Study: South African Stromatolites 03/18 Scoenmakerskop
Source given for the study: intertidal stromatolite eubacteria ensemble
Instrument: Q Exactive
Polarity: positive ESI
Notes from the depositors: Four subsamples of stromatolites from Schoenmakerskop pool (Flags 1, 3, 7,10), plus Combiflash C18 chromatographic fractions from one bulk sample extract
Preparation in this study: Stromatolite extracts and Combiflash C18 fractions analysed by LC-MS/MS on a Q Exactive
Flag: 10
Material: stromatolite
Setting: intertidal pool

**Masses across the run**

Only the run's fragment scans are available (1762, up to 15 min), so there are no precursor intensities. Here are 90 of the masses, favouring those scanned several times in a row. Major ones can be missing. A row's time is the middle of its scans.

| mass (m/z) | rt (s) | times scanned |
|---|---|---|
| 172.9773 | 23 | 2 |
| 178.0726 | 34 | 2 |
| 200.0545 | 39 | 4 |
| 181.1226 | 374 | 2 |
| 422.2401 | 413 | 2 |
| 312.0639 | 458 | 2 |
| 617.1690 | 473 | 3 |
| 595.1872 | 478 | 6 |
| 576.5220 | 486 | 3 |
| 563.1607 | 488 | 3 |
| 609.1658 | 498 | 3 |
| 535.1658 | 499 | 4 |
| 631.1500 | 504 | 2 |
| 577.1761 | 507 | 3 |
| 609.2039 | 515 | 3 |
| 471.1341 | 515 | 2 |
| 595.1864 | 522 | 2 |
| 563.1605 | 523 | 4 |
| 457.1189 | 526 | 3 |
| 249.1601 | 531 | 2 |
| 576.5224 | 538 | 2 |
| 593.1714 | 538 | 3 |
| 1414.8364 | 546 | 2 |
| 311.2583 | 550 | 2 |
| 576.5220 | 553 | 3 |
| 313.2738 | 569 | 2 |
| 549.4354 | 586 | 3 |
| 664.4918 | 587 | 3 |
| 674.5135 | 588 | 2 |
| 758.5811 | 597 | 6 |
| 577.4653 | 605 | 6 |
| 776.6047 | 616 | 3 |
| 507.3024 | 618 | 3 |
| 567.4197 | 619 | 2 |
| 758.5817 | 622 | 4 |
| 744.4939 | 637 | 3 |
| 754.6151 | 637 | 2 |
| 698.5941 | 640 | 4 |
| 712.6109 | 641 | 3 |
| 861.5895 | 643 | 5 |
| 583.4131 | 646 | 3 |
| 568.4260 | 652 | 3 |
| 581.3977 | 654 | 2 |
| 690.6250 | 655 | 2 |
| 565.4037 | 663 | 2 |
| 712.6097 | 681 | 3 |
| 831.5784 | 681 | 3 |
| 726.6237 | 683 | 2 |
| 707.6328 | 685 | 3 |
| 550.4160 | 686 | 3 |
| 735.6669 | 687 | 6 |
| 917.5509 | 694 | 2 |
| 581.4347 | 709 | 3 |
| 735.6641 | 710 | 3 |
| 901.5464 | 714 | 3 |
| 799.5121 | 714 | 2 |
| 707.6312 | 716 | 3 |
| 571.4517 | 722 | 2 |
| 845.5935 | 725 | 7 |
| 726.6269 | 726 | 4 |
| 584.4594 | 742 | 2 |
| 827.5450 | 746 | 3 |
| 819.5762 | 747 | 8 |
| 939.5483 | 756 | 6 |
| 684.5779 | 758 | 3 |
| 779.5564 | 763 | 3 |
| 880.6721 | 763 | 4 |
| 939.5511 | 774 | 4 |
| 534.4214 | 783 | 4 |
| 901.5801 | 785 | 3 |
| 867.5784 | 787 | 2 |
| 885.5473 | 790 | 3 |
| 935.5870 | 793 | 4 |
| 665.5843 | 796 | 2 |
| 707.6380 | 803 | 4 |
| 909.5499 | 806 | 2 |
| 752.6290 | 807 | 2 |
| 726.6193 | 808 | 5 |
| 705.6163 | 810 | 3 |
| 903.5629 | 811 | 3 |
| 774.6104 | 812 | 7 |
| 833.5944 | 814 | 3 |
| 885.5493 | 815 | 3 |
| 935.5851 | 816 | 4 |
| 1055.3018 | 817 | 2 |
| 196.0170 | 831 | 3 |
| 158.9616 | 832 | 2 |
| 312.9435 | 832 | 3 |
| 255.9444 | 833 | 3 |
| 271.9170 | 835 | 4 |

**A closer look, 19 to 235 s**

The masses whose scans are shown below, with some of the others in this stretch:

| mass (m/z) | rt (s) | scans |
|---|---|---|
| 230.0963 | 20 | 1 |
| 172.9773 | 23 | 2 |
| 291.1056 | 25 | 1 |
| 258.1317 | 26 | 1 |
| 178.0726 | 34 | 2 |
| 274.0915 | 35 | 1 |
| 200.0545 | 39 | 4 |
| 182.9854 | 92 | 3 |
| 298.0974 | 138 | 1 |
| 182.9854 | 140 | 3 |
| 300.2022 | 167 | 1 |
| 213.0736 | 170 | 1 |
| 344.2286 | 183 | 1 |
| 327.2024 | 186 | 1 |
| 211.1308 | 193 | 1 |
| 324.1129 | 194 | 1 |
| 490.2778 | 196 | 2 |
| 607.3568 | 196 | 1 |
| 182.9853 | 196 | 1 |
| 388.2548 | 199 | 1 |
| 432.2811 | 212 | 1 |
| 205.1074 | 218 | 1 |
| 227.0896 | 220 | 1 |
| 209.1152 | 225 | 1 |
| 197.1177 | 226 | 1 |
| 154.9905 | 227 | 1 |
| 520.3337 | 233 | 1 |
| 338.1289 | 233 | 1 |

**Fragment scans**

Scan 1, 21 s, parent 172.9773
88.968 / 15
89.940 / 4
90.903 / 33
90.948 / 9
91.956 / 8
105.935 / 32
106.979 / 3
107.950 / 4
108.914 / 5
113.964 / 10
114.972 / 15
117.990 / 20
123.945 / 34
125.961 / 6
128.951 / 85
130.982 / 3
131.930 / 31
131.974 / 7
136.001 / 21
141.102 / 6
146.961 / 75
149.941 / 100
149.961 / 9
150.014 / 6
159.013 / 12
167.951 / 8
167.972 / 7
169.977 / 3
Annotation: Reads as inorganic or metal-containing ion.

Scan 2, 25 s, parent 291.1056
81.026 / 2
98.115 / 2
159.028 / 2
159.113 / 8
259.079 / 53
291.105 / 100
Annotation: Ion formula probably C10H20NaO8+.
Peaks:
- 159.028: C6H7O5+
- 259.079: C9H16NaO7+ (CH4O lost)
- 291.105: C10H20NaO8+ (precursor)

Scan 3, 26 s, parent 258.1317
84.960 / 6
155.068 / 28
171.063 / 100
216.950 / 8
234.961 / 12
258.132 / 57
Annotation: Ion formula probably C10H21NNaO5+.
Peaks:
- 155.068: C6H12NaO3+ (C4H9NO2 lost)
- 171.063: C6H12NaO4+ (C4H9NO lost)
- 258.132: C10H21NNaO5+ (precursor)

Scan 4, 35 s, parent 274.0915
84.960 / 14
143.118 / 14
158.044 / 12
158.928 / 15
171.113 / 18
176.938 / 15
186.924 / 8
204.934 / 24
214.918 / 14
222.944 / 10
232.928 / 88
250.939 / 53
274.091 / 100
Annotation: Reads as inorganic or metal-containing ion.

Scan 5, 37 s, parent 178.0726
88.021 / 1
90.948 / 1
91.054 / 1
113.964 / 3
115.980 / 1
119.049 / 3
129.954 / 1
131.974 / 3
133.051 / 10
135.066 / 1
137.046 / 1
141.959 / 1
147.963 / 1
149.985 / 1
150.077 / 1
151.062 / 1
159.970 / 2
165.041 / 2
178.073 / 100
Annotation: Ion formula probably C7H8N5O+.

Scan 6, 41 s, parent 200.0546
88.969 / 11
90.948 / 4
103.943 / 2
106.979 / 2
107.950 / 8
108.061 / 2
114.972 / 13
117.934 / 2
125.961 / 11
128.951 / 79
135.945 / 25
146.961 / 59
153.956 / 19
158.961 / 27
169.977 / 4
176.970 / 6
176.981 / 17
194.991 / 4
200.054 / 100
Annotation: Reads as inorganic or metal-containing ion.

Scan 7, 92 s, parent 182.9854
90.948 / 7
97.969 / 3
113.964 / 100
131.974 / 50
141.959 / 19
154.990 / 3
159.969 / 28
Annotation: Reads as inorganic or metal-containing ion.

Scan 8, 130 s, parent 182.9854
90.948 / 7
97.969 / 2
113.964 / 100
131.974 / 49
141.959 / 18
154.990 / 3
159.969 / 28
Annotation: Reads as inorganic or metal-containing ion.

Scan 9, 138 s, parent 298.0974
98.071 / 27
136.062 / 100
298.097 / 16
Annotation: [M+H]+ of C11H15N5O3S; a weak lead is 5'-methylthioadenosine, CSCC1OC(n2cnc3c(N)ncnc32)C(O)C1O or something close to it.
Peaks:
- 98.071: C4H8N3+
- 136.062: C5H6N5+ (C6H10O3S lost)
- 298.097: C11H16N5O3S+ (precursor)
Candidates for C11H15N5O3S [M+H]+, with the chance of each:
- 5'-methylthioadenosine, CSCC1OC(n2cnc3c(N)ncnc32)C(O)C1O: 36%
- CSC1C(CO)OC(n2cnc3c(N)ncnc32)C1O: 5%
- not listed: 59%

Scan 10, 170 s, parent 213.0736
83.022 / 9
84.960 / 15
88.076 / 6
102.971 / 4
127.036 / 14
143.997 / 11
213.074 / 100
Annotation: The ion is C8H14NaO5+. Another ion of the same compound would help confirm this.

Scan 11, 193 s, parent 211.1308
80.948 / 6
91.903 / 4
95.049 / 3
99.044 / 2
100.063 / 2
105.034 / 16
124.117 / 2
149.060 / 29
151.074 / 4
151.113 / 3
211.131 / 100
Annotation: The ion is C10H20NaO3+. Another ion of the same compound would help confirm this.

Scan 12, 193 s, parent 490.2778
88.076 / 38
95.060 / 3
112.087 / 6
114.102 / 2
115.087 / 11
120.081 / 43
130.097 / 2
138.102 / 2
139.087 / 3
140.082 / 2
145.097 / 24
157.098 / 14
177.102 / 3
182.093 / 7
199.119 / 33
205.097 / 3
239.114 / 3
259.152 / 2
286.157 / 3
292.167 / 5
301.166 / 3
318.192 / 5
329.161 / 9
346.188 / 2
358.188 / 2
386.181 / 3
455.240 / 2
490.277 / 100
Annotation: Small ions: 157.098 C7H13N2O2+, 145.097 C6H13N2O2+, 140.082 C6H10N3O+, 139.087 C7H11N2O+, 130.097 C5H12N3O+, 120.081 C8H10N+, 115.087 C5H11N2O+, 112.087 C5H10N3+, 95.060 C5H7N2+, 88.076 C4H10NO+. Often a marker: 120.081 (phenylalanine immonium); isomers are possible. Tentative formulas, best first: C23H36N7O5+ 0.11. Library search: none.

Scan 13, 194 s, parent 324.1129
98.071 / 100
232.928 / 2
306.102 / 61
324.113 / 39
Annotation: Precursor loses H2O to 306.102. Small ions: 98.071 C4H8N3+. Tentative formulas, best first: C21H14N3O+ 0.59. If right, neutral C21H13N3O, [M+H]+. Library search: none.

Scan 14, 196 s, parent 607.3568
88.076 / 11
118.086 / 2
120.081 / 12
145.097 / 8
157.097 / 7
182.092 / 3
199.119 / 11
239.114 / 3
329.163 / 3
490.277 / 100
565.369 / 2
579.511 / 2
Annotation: Small ions: 157.097 C7H13N2O2+, 145.097 C6H13N2O2+, 120.081 C8H10N+, 88.076 C4H10NO+. No confident formula. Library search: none.

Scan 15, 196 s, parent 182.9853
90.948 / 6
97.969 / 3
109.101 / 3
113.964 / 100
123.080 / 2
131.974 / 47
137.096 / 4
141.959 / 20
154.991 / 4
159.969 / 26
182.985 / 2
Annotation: Reads as inorganic or metal-containing ion.

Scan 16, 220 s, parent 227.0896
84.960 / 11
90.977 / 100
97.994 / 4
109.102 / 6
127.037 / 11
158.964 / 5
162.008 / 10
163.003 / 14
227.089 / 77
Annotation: The ion is C9H16NaO5+. Another ion of the same compound would help confirm this. Much of the strong signal is not assigned to this ion.

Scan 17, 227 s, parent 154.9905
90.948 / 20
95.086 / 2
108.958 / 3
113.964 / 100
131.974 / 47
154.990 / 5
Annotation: Probably not a sample metabolite as such: iron adduct ion, FeC4H7N2O+.

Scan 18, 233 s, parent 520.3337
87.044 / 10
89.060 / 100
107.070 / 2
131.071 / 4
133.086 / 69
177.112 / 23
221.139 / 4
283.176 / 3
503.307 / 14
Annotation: Putatively undecaethylene glycol (C22H46O12, [M+NH4]+): OCCOCCOCCOCCOCCOCCOCCOCCOCCOCCOCCO. Class: Organic oxygen compounds / Organooxygen compounds.
Peaks:
- 87.044: C4H7O2+
- 89.060: C4H9O2+ from *CCOCCO
- 131.071: C6H11O3+
- 133.086: C6H13O3+ from *CCOCCOCCO
- 177.112: C8H17O4+ from *CCOCCOCCOCCO
- 221.139: C10H21O5+ from *CCOCCOCCOCCOCCO
- 503.307: C22H47O12+ (NH3 lost)

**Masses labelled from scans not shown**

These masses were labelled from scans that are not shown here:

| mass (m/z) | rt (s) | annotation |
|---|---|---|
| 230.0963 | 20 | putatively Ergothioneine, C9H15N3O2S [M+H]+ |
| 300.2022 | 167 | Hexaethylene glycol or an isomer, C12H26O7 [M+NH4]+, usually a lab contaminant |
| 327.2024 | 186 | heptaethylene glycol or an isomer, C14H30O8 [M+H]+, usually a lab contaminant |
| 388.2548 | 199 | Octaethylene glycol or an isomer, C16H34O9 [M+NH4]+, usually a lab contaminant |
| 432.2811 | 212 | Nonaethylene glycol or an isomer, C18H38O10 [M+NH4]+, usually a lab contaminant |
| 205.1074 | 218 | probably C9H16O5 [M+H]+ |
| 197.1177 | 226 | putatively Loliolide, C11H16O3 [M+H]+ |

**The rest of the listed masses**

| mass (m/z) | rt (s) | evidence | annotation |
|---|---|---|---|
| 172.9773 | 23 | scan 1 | probably an inorganic or metal-containing ion |
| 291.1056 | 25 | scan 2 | tentatively C10H20NaO8+ |
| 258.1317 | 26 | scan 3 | tentatively C10H21NNaO5+ |
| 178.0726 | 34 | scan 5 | tentatively C7H8N5O+ |
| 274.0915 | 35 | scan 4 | probably an inorganic or metal-containing ion |
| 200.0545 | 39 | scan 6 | probably an inorganic or metal-containing ion |
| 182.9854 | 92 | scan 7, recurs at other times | probably an inorganic or metal-containing ion (perhaps background, or a peak's tail) |
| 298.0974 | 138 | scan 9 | tentatively 5'-methylthioadenosine or an isomer, C11H15N5O3S [M+H]+ |
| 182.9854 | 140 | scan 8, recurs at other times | probably an inorganic or metal-containing ion (perhaps background, or a peak's tail) |
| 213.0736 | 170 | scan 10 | probably C8H14NaO5+ |
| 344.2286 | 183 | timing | probably [M+NH4]+ of the molecule that gives 327.2024 (heptaethylene glycol or an isomer), usually a lab contaminant |
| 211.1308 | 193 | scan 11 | probably C10H20NaO3+ |
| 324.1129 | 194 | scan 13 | unknown |
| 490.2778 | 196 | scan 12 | unknown |
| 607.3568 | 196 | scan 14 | unknown |
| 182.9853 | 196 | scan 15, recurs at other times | probably an inorganic or metal-containing ion (perhaps background, or a peak's tail) |
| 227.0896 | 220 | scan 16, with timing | probably [M+Na]+ of the molecule that gives 205.1074 (C9H16O5) |
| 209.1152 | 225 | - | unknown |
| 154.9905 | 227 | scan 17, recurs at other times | probably an iron adduct ion (perhaps background, or a peak's tail) |
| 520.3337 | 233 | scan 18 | putatively undecaethylene glycol, C22H46O12 [M+NH4]+, usually a lab contaminant |
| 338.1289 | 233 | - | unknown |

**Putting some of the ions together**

- At 186 s, 2 masses probably come from one molecule, heptaethylene glycol or an isomer (C14H30O8), usually a lab contaminant: 327.2024 [M+H]+ and 344.2286 [M+NH4]+.
- At 218 s, 2 masses probably come from one molecule, C9H16O5: 205.1074 [M+H]+ and 227.0896 [M+Na]+.